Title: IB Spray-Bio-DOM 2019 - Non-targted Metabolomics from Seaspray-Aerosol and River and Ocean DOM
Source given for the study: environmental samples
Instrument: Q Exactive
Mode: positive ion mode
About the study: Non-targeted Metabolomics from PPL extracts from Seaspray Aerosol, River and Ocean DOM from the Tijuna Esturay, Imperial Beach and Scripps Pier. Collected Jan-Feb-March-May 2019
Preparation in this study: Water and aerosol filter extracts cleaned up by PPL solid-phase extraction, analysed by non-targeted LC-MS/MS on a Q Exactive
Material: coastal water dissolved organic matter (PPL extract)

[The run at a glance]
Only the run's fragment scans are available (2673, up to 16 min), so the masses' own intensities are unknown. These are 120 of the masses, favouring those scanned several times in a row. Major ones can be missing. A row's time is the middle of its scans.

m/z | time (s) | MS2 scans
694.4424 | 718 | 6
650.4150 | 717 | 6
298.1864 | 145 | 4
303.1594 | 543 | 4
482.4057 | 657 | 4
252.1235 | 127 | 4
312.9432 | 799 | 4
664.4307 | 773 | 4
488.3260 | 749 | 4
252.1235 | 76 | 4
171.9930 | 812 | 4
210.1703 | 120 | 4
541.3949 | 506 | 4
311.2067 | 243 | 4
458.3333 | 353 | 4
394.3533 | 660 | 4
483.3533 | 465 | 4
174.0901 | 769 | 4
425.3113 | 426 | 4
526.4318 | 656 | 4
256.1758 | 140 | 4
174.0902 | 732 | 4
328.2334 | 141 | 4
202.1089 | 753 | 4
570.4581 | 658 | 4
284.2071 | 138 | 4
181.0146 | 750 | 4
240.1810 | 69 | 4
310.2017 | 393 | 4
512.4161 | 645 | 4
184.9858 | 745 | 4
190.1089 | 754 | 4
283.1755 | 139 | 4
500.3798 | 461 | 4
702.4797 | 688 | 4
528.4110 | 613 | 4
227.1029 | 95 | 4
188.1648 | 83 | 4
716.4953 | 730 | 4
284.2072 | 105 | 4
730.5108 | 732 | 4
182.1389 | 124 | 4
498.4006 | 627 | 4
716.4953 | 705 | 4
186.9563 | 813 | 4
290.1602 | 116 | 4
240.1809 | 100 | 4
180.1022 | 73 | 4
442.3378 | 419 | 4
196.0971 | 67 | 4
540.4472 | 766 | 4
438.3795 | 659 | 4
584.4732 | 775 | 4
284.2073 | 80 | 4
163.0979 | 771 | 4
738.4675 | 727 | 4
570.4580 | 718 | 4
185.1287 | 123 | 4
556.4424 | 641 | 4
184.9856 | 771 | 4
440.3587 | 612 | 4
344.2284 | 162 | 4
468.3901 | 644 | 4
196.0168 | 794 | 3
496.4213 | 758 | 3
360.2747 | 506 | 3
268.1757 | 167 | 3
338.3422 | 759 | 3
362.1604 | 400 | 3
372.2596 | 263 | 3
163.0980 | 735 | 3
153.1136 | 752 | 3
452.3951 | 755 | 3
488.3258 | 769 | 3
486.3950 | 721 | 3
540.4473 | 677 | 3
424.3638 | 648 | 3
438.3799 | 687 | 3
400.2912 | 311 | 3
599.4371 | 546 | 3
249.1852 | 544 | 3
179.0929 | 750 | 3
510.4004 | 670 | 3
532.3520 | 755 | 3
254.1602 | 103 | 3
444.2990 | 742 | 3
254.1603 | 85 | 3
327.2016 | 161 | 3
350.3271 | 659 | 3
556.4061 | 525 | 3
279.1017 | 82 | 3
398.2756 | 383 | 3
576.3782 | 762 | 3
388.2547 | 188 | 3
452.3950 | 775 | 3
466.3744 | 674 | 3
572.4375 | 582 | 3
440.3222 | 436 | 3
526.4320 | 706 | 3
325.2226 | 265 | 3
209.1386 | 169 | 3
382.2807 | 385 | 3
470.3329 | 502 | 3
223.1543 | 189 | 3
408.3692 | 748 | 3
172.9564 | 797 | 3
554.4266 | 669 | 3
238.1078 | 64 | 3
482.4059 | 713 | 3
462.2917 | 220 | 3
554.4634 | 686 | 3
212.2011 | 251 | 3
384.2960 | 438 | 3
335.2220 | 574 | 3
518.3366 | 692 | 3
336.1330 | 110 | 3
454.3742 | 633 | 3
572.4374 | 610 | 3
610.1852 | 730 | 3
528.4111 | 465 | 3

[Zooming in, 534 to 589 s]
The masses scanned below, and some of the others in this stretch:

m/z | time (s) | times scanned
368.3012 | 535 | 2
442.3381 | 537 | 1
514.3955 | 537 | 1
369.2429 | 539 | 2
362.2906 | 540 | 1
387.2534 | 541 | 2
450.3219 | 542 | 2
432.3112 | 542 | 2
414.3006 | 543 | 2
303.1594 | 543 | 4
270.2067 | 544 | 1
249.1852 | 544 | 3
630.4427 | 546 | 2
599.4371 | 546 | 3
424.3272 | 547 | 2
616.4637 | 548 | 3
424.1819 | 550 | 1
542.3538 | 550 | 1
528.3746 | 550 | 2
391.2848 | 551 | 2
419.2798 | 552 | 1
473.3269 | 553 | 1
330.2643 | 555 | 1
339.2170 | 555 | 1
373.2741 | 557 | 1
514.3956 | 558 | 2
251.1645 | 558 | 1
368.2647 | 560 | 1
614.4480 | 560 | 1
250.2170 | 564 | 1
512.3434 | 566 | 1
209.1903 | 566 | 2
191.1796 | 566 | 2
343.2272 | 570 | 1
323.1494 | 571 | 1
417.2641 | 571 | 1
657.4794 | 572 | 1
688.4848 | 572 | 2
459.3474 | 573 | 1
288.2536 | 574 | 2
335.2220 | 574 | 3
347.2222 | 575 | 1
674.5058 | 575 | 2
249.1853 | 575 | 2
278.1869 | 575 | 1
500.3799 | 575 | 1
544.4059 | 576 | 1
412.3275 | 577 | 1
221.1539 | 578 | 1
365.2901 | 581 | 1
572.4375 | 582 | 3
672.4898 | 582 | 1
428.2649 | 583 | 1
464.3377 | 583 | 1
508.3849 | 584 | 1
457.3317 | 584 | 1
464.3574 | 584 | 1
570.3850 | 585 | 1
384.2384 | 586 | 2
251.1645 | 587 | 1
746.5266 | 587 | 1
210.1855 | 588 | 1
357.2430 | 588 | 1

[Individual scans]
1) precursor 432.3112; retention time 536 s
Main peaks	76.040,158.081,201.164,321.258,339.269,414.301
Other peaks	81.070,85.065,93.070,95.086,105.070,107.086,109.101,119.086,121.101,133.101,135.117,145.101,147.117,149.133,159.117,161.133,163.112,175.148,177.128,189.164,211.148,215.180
Level 2: Glycoursodeoxycholic acid | C26H43NO5 | [M+H-H2O]+ | CC(CCC(=O)NCC(=O)O)C1CCC2C3C(O)CC4CC(O)CCC4(C)C3CCC12C.
Peak assignments:
  414.301 C26H40NO3+
  339.269 C24H35O+
  321.258 C24H33+
  215.180 C16H23+
  211.148 C16H19+
  201.164 C15H21+
  189.164 C14H21+
  177.128 C12H17O+
  175.148 C13H19+
  163.112 C11H15O+
  161.133 C12H17+
  159.117 C12H15+
  158.081 C7H12NO3+
  149.133 C11H17+
  147.117 C11H15+
  145.101 C11H13+
  135.117 C10H15+
  133.101 C10H13+
  121.101 C9H13+
  119.086 C9H11+
  109.101 C8H13+
  107.086 C8H11+
  105.070 C8H9+
  95.086 C7H11+
  93.070 C7H9+
  81.070 C6H9+
  76.040 C2H6NO2+

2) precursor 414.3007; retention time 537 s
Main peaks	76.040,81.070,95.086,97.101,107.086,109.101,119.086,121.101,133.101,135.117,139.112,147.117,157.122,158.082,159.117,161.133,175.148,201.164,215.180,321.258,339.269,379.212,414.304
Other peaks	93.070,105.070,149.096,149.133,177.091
Elutes with scan 1, and the two masses fit one molecule, C26H43NO5, as [M+H-H2O]+ there and [M+H-2H2O]+ here. Without that clue: Precursor loses C2H5NO2 to 339.269. Fragments with one fitting formula: 161.133 C12H17+, 159.117 C12H15+, 158.082 C7H12NO3+, 157.122 C9H17O2+, 149.133 C11H17+, 149.096 C10H13O+, 147.117 C11H15+, 139.112 C9H15O+, 135.117 C10H15+, 133.101 C10H13+, 121.101 C9H13+, 119.086 C9H11+, 109.101 C8H13+, 107.086 C8H11+, 105.070 C8H9+, 97.101 C7H13+, 95.086 C7H11+, 93.070 C7H9+, 81.070 C6H9+, 76.040 C2H6NO2+.

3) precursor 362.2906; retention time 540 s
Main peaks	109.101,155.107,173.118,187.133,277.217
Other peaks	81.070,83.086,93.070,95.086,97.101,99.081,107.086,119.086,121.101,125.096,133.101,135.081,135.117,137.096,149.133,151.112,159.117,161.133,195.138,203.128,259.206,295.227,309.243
Ion C19H40NO5+, likely [M+NH4]+ of C19H36O5; structure open. Estimated probability 0.96. Class: Fatty Acyls.
Peak assignments:
  309.243 C19H33O3+
  295.227 C18H31O3+
  277.217 C18H29O2+
  259.206 C18H27O+
  203.128 C10H19O4+
  195.138 C12H19O2+
  187.133 C10H19O3+
  173.118 C9H17O3+
  161.133 C12H17+
  159.117 C12H15+
  155.107 C9H15O2+
  151.112 C10H15O+
  149.133 C11H17+
  137.096 C9H13O+
  135.117 C10H15+
  135.081 C9H11O+
  133.101 C10H13+
  125.096 C8H13O+
  121.101 C9H13+
  119.086 C9H11+
  109.101 C8H13+
  107.086 C8H11+
  99.081 C6H11O+
  97.101 C7H13+
  95.086 C7H11+
  93.070 C7H9+
  83.086 C6H11+
  81.070 C6H9+

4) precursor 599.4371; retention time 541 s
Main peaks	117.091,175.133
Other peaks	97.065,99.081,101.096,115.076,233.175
Tentatively PPG (10), CC(O)COC(C)COC(C)COC(C)COC(C)COC(C)COC(C)COC(C)COC(C)COC(C)CO (C30H62O11, [M+H]+). Estimated probability 0.51.
Ranked candidates for C30H62O11 [M+H]+:
  PPG (10), CC(O)COC(C)COC(C)COC(C)COC(C)COC(C)COC(C)COC(C)COC(C)COC(C)CO, p=51%
  CC(O)COC(C)COC(C)COC(C)COC(C)COCC(C)OCC(C)OCC(C)OCC(C)OCC(C)O, p=9%
  none of these, p=40%
Peak assignments:
  233.175 C12H25O4+
  175.133 C9H19O3+
  117.091 C6H13O2+
  115.076 C6H11O2+
  101.096 C6H13O+
  99.081 C6H11O+

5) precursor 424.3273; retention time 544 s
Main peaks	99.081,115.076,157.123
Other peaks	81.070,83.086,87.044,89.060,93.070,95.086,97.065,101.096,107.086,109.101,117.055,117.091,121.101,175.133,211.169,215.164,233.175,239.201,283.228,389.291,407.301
Tentatively C=CCOCC(C)OCC(C)OCC(C)OCC(C)OCC(C)OCC(C)O (C21H42O7, [M+NH4]+). Estimated probability 0.60.
Ranked candidates for C21H42O7 [M+NH4]+:
  C=CCOCC(C)OCC(C)OCC(C)OCC(C)OCC(C)OCC(C)O, p=60%
  none of these, p=40%
Peak assignments:
  407.301 C21H43O7+
  215.164 C12H23O3+
  211.169 C13H23O2+
  175.133 C9H19O3+
  157.123 C9H17O2+
  121.101 C9H13+
  117.091 C6H13O2+
  117.055 C5H9O3+
  115.076 C6H11O2+
  107.086 C8H11+
  101.096 C6H13O+
  99.081 C6H11O+
  97.065 C6H9O+
  95.086 C7H11+
  83.086 C6H11+
  81.070 C6H9+

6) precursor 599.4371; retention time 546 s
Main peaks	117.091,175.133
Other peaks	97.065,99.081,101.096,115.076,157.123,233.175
Tentatively PPG (10), CC(O)COC(C)COC(C)COC(C)COC(C)COC(C)COC(C)COC(C)COC(C)COC(C)CO (C30H62O11, [M+H]+). Estimated probability 0.51.
Ranked candidates for C30H62O11 [M+H]+:
  PPG (10), CC(O)COC(C)COC(C)COC(C)COC(C)COC(C)COC(C)COC(C)COC(C)COC(C)CO, p=51%
  CC(O)COC(C)COC(C)COC(C)COC(C)COCC(C)OCC(C)OCC(C)OCC(C)OCC(C)O, p=9%
  none of these, p=40%
Peak assignments:
  233.175 C12H25O4+
  175.133 C9H19O3+
  117.091 C6H13O2+
  115.076 C6H11O2+
  101.096 C6H13O+
  99.081 C6H11O+
  97.065 C6H9O+

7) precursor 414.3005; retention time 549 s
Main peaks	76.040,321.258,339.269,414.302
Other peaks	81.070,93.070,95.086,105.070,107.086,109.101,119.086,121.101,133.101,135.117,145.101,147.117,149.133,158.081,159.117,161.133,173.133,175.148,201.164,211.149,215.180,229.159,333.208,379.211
This mass peaks at the same time as that of scan 1, and the two masses fit one molecule, C26H43NO5, as [M+H-H2O]+ there and [M+H-2H2O]+ here. The ion is then C26H40NO3+.
Peak assignments:
  414.302 C26H40NO3+ precursor
  339.269 C24H35O+
  321.258 C24H33+
  229.159 C16H21O+
  215.180 C16H23+
  211.149 C16H19+
  201.164 C15H21+
  175.148 C13H19+
  173.133 C13H17+
  161.133 C12H17+
  159.117 C12H15+
  158.081 C7H12NO3+
  149.133 C11H17+
  147.117 C11H15+
  145.101 C11H13+
  135.117 C10H15+
  133.101 C10H13+
  121.101 C9H13+
  119.086 C9H11+
  109.101 C8H13+
  107.086 C8H11+
  105.070 C8H9+
  95.086 C7H11+
  93.070 C7H9+
  81.070 C6H9+
  76.040 C2H6NO2+

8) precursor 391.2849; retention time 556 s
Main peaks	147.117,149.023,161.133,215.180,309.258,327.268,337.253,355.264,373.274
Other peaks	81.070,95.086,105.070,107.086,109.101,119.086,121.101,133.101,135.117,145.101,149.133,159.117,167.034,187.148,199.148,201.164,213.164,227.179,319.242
[M+H]+ of C24H38O4; probably 12-Ketolithocholic acid, CC(CCC(=O)O)C1CCC2C3CCC4CC(O)CCC4(C)C3CC(=O)C12C or a near isomer. Estimated probability 0.75. Class: Steroids and steroid derivatives.
Ranked candidates for C24H38O4 [M+H]+:
  12-Ketolithocholic acid, CC(CCC(=O)O)C1CCC2C3CCC4CC(O)CCC4(C)C3CC(=O)C12C, p=20%
  3beta-Hydroxy-11-oxo-5beta-cholan-24-oic Acid, CC(CCC(=O)O)C1CCC2C3CCC4CC(O)CCC4(C)C3C(=O)CC12C, p=12%
  3alpha,7beta-Dihydroxy-5beta-chol-22-en-24-oic Acid, CC(C=CC(=O)O)C1CCC2C3C(O)CC4CC(O)CCC4(C)C3CCC12C, p=6%
  7beta-Hydroxy-12-oxo-5beta-cholan-24-oic Acid, CC(CCC(=O)O)C1CCC2C3C(O)CC4CCCCC4(C)C3CC(=O)C12C, p=5%
  none of these, p=57%
Peak assignments:
  373.274 C24H37O3+
  355.264 C24H35O2+
  337.253 C24H33O+
  327.268 C23H35O+
  319.242 C24H31+
  309.258 C23H33+
  227.179 C17H23+
  215.180 C16H23+
  213.164 C16H21+
  201.164 C15H21+
  199.148 C15H19+
  187.148 C14H19+
  167.034 C8H7O4+
  161.133 C12H17+
  159.117 C12H15+
  149.133 C11H17+
  149.023 C8H5O3+
  147.117 C11H15+
  145.101 C11H13+
  135.117 C10H15+
  133.101 C10H13+
  121.101 C9H13+
  119.086 C9H11+
  109.101 C8H13+
  107.086 C8H11+
  105.070 C8H9+
  95.086 C7H11+
  81.070 C6H9+

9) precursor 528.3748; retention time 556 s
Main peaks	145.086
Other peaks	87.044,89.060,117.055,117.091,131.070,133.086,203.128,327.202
Ion C25H54NO10+, likely [M+NH4]+ of C25H50O10; structure open. Estimated probability 0.83.
Peak assignments:
  145.086 C7H13O3+
  133.086 C6H13O3+
  131.070 C6H11O3+
  117.091 C6H13O2+
  117.055 C5H9O3+
  89.060 C4H9O2+
  87.044 C4H7O2+

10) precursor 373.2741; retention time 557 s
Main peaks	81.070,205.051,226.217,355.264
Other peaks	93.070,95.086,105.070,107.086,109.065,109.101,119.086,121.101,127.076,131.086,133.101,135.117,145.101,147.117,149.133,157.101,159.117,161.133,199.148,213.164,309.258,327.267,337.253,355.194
Ion formula C24H37O3+; adduct and structure open. Estimated probability 0.99.
Peak assignments:
  355.264 C24H35O2+
  337.253 C24H33O+
  309.258 C23H33+
  213.164 C16H21+
  199.148 C15H19+
  161.133 C12H17+
  159.117 C12H15+
  157.101 C12H13+
  149.133 C11H17+
  147.117 C11H15+
  145.101 C11H13+
  135.117 C10H15+
  133.101 C10H13+
  131.086 C10H11+
  127.076 C7H11O2+
  121.101 C9H13+
  119.086 C9H11+
  109.101 C8H13+
  109.065 C7H9O+
  107.086 C8H11+
  105.070 C8H9+
  95.086 C7H11+
  93.070 C7H9+
  81.070 C6H9+

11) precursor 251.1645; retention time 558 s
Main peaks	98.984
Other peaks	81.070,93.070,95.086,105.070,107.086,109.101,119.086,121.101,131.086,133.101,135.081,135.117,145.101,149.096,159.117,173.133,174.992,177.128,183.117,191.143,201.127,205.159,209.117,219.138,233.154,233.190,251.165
Ion C15H23O3+, likely [M+H]+ of C15H22O3; structure open. Some main peaks are unassigned, so the spectrum may be mixed.

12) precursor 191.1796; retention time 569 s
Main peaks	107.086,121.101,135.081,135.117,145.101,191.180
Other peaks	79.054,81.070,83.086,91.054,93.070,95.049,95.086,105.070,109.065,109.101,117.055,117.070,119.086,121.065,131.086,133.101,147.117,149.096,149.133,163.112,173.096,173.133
Ion formula C14H23+; adduct and structure open. Estimated probability 0.98.
Peak assignments:
  191.180 C14H23+ precursor
  149.133 C11H17+
  147.117 C11H15+
  135.117 C10H15+
  133.101 C10H13+
  121.101 C9H13+
  119.086 C9H11+
  109.101 C8H13+
  107.086 C8H11+
  105.070 C8H9+
  95.086 C7H11+
  93.070 C7H9+
  91.054 C7H7+
  83.086 C6H11+
  81.070 C6H9+
  79.054 C6H7+

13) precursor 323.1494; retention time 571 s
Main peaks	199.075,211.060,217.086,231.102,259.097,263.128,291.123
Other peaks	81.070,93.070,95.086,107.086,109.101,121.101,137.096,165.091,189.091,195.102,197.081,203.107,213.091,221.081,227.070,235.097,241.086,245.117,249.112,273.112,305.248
Tentatively COC(=O)CCC(C)=CCC1=C(C)C(=O)C(OC)=C(OC)C1=O or a related isomer (C17H22O6, [M+H]+). Estimated probability 0.51.
Ranked candidates for C17H22O6 [M+H]+:
  COC(=O)CCC(C)=CCC1=C(C)C(=O)C(OC)=C(OC)C1=O, p=35%
  COC(=O)C1CCC(C2=C(C)C(=O)C(OC)=C(OC)C2=O)CC1, p=3%
  none of these, p=62%
Peak assignments:
  291.123 C16H19O5+
  273.112 C16H17O4+
  263.128 C15H19O4+
  259.097 C15H15O4+
  249.112 C14H17O4+
  245.117 C15H17O3+
  241.086 C15H13O3+
  235.097 C13H15O4+
  231.102 C14H15O3+
  227.070 C14H11O3+
  221.081 C12H13O4+
  217.086 C13H13O3+
  213.091 C14H13O2+
  211.060 C10H11O5+
  203.107 C13H15O2+
  197.081 C10H13O4+
  195.102 C11H15O3+
  189.091 C12H13O2+
  165.091 C10H13O2+
  137.096 C9H13O+
  121.101 C9H13+
  109.101 C8H13+
  107.086 C8H11+
  95.086 C7H11+
  93.070 C7H9+
  81.070 C6H9+

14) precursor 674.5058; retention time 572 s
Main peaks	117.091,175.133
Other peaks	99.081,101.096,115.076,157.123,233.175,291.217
[M+NH4]+ of C33H68O12, probably PPG (11), CC(O)COC(C)COC(C)COC(C)COC(C)COC(C)COC(C)COC(C)COC(C)COC(C)COC(C)CO. Estimated probability 0.71. Class: Organooxygen compounds.
Ranked candidates for C33H68O12 [M+NH4]+:
  PPG (11), CC(O)COC(C)COC(C)COC(C)COC(C)COC(C)COC(C)COC(C)COC(C)COC(C)COC(C)CO, p=71%
  none of these, p=29%
Peak assignments:
  233.175 C12H25O4+
  175.133 C9H19O3+
  157.123 C9H17O2+
  117.091 C6H13O2+
  115.076 C6H11O2+
  101.096 C6H13O+
  99.081 C6H11O+

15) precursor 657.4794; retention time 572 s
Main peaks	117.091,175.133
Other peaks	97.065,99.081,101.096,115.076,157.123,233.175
Appears at about the same time as scan 14, and the two masses fit one molecule, C33H68O12, as [M+NH4]+ there and [M+H]+ here. [M+H]+ of C33H68O12, probably PPG (11), CC(O)COC(C)COC(C)COC(C)COC(C)COC(C)COC(C)COC(C)COC(C)COC(C)COC(C)CO. Estimated probability 0.89. Class: Organooxygen compounds.
Ranked candidates for C33H68O12 [M+H]+:
  PPG (11), CC(O)COC(C)COC(C)COC(C)COC(C)COC(C)COC(C)COC(C)COC(C)COC(C)COC(C)CO, p=89%
  none of these, p=11%
Peak assignments:
  233.175 C12H25O4+
  175.133 C9H19O3+
  117.091 C6H13O2+
  115.076 C6H11O2+
  101.096 C6H13O+
  99.081 C6H11O+
  97.065 C6H9O+

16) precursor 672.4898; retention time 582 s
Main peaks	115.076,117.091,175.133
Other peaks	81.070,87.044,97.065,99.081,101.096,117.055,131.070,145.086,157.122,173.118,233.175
Ion C33H70NO12+, likely [M+NH4]+ of C33H66O12; structure open. Estimated probability 0.84.
Ranked candidates for C33H66O12 [M+NH4]+:
  CC(O)COC(C)COC(C)COC(C)COC(C)COC(C)COC(C)COC(C)COC(C)COC(C)COCC1CO1 (in silico), p=13%
  none of these, p=87%
Peak assignments:
  233.175 C12H25O4+
  175.133 C9H19O3+
  173.118 C9H17O3+
  145.086 C7H13O3+
  131.070 C6H11O3+
  117.091 C6H13O2+
  117.055 C5H9O3+
  115.076 C6H11O2+
  101.096 C6H13O+
  99.081 C6H11O+
  97.065 C6H9O+
  87.044 C4H7O2+

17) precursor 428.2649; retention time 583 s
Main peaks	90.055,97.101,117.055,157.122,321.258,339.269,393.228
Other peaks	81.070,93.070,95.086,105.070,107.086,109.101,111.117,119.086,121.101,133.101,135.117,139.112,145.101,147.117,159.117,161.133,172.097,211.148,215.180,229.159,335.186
Ion formula probably C22H38NO7+. Estimated probability 0.65.
Peak assignments:
  393.228 C22H33O6+
  335.186 C19H27O5+
  229.159 C16H21O+
  215.180 C16H23+
  211.148 C16H19+
  172.097 C8H14NO3+
  161.133 C12H17+
  159.117 C12H15+
  157.122 C9H17O2+
  147.117 C11H15+
  145.101 C11H13+
  139.112 C9H15O+
  135.117 C10H15+
  133.101 C10H13+
  121.101 C9H13+
  119.086 C9H11+
  117.055 C5H9O3+
  111.117 C8H15+
  109.101 C8H13+
  107.086 C8H11+
  105.070 C8H9+
  97.101 C7H13+
  95.086 C7H11+
  93.070 C7H9+
  81.070 C6H9+

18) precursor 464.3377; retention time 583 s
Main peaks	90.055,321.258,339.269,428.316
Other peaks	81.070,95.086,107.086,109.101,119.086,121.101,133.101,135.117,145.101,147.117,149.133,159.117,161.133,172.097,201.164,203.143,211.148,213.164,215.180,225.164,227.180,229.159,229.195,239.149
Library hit: Ala-DCA; C27H45NO5; [M+H]+; CC(NC(=O)CCC(C)C1CCC2C3CCC4CC(O)CCC4(C)C3CC(O)C12C)C(=O)O. The isomer Alanine conjugated chenodeoxycholic acid (CC(NC(=O)CCC(C)C1CCC2C3C(O)CC4CC(O)CCC4(C)C3CCC12C)C(=O)O) fits about as well.
Peak assignments:
  428.316 C27H42NO3+
  339.269 C24H35O+
  321.258 C24H33+
  229.195 C17H25+
  229.159 C16H21O+
  227.180 C17H23+
  225.164 C17H21+
  215.180 C16H23+
  213.164 C16H21+
  211.148 C16H19+
  203.143 C14H19O+
  201.164 C15H21+
  172.097 C8H14NO3+
  161.133 C12H17+
  159.117 C12H15+
  149.133 C11H17+
  147.117 C11H15+
  145.101 C11H13+
  135.117 C10H15+
  133.101 C10H13+
  121.101 C9H13+
  119.086 C9H11+
  109.101 C8H13+
  107.086 C8H11+
  95.086 C7H11+
  90.055 C3H8NO2+
  81.070 C6H9+

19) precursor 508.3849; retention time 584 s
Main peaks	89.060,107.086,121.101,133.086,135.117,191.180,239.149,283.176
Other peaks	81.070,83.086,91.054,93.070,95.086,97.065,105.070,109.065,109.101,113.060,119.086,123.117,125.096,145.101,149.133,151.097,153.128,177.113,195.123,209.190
Ion C26H54NO8+, likely [M+NH4]+ of C26H50O8; structure open. Estimated probability 0.76.
Peak assignments:
  283.176 C12H27O7+
  239.149 C10H23O6+
  209.190 C14H25O+
  195.123 C8H19O5+
  191.180 C14H23+
  177.113 C8H17O4+
  153.128 C10H17O+
  151.097 C6H15O4+
  149.133 C11H17+
  145.101 C11H13+
  135.117 C10H15+
  133.086 C6H13O3+
  125.096 C8H13O+
  123.117 C9H15+
  121.101 C9H13+
  119.086 C9H11+
  113.060 C6H9O2+
  109.101 C8H13+
  109.065 C7H9O+
  107.086 C8H11+
  105.070 C8H9+
  97.065 C6H9O+
  95.086 C7H11+
  93.070 C7H9+
  91.054 C7H7+
  89.060 C4H9O2+
  83.086 C6H11+
  81.070 C6H9+

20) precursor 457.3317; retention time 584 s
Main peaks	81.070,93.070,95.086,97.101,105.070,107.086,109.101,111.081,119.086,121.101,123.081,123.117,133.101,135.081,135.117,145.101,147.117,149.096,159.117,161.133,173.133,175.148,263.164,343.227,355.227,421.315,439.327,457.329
Ion formula C29H45O4+; adduct and structure open. Estimated probability 1.00.
Peak assignments:
  457.329 C29H45O4+ precursor
  355.227 C23H31O3+
  343.227 C22H31O3+
  263.164 C16H23O3+
  175.148 C13H19+
  173.133 C13H17+
  161.133 C12H17+
  159.117 C12H15+
  149.096 C10H13O+
  147.117 C11H15+
  145.101 C11H13+
  135.117 C10H15+
  135.081 C9H11O+
  133.101 C10H13+
  123.117 C9H15+
  123.081 C8H11O+
  121.101 C9H13+
  119.086 C9H11+
  111.081 C7H11O+
  109.101 C8H13+
  107.086 C8H11+
  105.070 C8H9+
  97.101 C7H13+
  95.086 C7H11+
  93.070 C7H9+
  81.070 C6H9+

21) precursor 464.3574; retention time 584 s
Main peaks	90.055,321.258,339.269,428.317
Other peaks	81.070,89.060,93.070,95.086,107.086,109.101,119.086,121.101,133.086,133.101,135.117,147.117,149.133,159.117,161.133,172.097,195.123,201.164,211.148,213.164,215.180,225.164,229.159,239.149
Ion formula probably C24H50NO7+. A better scan would help confirm this.

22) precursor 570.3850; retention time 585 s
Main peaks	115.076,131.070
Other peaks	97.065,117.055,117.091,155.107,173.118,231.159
Ion C27H56NO11+, likely [M+NH4]+ of C27H52O11; structure open. Estimated probability 0.88.
Peak assignments:
  231.159 C12H23O4+
  173.118 C9H17O3+
  155.107 C9H15O2+
  131.070 C6H11O3+
  117.091 C6H13O2+
  115.076 C6H11O2+
  97.065 C6H9O+

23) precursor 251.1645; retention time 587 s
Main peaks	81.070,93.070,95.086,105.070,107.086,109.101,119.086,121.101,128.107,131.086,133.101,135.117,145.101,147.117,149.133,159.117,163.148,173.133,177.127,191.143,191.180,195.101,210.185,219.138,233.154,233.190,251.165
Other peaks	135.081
Ion formula C15H23O3+; adduct and structure open. Estimated probability 1.00.
Peak assignments:
  251.165 C15H23O3+ precursor
  233.154 C15H21O2+
  219.138 C14H19O2+
  195.101 C11H15O3+
  191.143 C13H19O+
  177.127 C12H17O+
  173.133 C13H17+
  163.148 C12H19+
  159.117 C12H15+
  149.133 C11H17+
  147.117 C11H15+
  145.101 C11H13+
  135.117 C10H15+
  135.081 C9H11O+
  133.101 C10H13+
  131.086 C10H11+
  121.101 C9H13+
  119.086 C9H11+
  109.101 C8H13+
  107.086 C8H11+
  105.070 C8H9+
  95.086 C7H11+
  93.070 C7H9+
  81.070 C6H9+

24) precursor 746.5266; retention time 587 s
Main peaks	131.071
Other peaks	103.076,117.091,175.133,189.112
Ion C36H76NO14+, likely [M+NH4]+ of C36H72O14; structure open. Estimated probability 0.74.
Ranked candidates for C36H72O14 [M+NH4]+:
  CC(O)COC(C)COC(C)COC(C)COC(C)COC(C)COC(C)COC(C)COC(C)COC(C)COC(C)COC(C)C(=O)O (in silico), p=10%
  CC(O)COC(C)COC(C)COC(C)COC(C)COC(C)COC(C)COC(C)COC(C)COC(C)COC(C)COCCC(=O)O, p=5%
  none of these, p=85%
Peak assignments:
  189.112 C9H17O4+
  175.133 C9H19O3+
  131.071 C6H11O3+
  117.091 C6H13O2+
  103.076 C5H11O2+

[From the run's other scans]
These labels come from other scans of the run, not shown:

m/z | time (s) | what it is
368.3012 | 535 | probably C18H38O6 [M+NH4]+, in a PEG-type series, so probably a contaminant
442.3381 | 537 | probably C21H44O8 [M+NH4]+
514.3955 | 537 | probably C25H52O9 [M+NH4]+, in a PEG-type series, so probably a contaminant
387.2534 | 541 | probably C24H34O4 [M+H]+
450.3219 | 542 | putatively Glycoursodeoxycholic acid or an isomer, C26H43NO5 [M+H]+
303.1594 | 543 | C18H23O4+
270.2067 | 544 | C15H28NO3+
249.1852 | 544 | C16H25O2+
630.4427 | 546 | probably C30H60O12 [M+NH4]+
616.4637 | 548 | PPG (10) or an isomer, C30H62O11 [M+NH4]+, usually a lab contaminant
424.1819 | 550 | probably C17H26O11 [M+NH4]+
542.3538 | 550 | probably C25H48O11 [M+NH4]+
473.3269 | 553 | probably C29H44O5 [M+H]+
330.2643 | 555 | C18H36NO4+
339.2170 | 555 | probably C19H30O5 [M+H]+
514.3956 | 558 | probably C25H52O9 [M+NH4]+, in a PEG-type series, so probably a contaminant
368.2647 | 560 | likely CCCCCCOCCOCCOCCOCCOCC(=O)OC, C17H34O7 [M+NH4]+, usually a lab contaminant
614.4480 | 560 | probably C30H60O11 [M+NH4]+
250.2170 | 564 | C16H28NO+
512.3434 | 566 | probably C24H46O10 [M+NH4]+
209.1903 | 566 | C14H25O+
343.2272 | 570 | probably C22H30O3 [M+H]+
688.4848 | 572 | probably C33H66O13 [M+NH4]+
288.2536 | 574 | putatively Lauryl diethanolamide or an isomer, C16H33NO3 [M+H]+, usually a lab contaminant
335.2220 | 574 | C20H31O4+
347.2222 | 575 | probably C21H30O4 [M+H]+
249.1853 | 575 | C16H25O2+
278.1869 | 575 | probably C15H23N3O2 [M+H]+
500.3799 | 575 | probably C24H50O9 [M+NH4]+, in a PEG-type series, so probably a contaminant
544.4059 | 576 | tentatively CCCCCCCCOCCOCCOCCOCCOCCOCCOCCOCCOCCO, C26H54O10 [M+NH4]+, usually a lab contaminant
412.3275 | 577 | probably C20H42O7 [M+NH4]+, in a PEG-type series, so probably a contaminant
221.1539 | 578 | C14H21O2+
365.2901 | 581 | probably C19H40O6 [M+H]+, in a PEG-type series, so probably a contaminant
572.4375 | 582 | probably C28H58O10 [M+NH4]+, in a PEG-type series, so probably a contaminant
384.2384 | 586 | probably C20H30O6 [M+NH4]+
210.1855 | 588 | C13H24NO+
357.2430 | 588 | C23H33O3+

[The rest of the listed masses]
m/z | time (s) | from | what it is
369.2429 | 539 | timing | probably [M+H-H2O]+ of the molecule that gives 387.2534 (C24H34O4)
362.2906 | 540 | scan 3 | probably C19H36O5 [M+NH4]+
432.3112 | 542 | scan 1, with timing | probably [M+H-H2O]+ of the molecule that gives 450.3219 (putatively Glycoursodeoxycholic acid or an isomer)
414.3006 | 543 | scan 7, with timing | probably [M+H-2H2O]+ of the molecule that gives 450.3219 (putatively Glycoursodeoxycholic acid or an isomer)
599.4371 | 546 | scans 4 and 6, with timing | probably [M+H]+ of the molecule that gives 616.4637 (PPG (10) or an isomer), usually a lab contaminant
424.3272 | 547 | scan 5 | tentatively C=CCOCC(C)OCC(C)OCC(C)OCC(C)OCC(C)OCC(C)O, C21H42O7 [M+NH4]+, usually a lab contaminant
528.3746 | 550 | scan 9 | probably C25H50O10 [M+NH4]+
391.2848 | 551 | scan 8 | likely 12-Ketolithocholic acid or an isomer, C24H38O4 [M+H]+
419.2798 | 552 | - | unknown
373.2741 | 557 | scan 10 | C24H37O3+
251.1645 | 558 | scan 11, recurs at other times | probably C15H22O3 [M+H]+ (the spectrum may be mixed) (perhaps background, or a peak's tail)
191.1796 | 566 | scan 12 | C14H23+
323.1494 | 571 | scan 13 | tentatively COC(=O)CCC(C)=CCC1=C(C)C(=O)C(OC)=C(OC)C1=O or an isomer, C17H22O6 [M+H]+
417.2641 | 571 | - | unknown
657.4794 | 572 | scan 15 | likely PPG (11), C33H68O12 [M+H]+, usually a lab contaminant
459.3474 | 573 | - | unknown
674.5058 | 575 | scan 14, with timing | probably [M+NH4]+ of the molecule that gives 657.4794 (likely PPG (11)), usually a lab contaminant
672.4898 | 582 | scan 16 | probably C33H66O12 [M+NH4]+
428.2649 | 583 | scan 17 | tentatively C22H38NO7+
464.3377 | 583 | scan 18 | putatively Ala-DCA or an isomer, C27H45NO5 [M+H]+
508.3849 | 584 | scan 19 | probably C26H50O8 [M+NH4]+
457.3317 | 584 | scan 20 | C29H45O4+
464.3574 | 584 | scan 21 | tentatively C24H50NO7+
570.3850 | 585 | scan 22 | probably C27H52O11 [M+NH4]+
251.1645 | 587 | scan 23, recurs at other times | C15H23O3+ (perhaps background, or a peak's tail)
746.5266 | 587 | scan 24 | probably C36H72O14 [M+NH4]+

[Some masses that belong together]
- At 541 s, 2 masses probably come from one molecule, C24H34O4: 387.2534 [M+H]+ and 369.2429 [M+H-H2O]+.
- At 542 s, 3 masses probably come from one molecule, putatively Glycoursodeoxycholic acid or an isomer (C26H43NO5): 450.3219 [M+H]+, 432.3112 [M+H-H2O]+ and 414.3006 [M+H-2H2O]+.
- At 548 s, 2 masses probably come from one molecule, PPG (10) or an isomer (C30H62O11), usually a lab contaminant: 616.4637 [M+NH4]+ and 599.4371 [M+H]+.
- At 572 s, 2 masses probably come from one molecule, likely PPG (11) (C33H68O12), usually a lab contaminant: 657.4794 [M+H]+ and 674.5058 [M+NH4]+.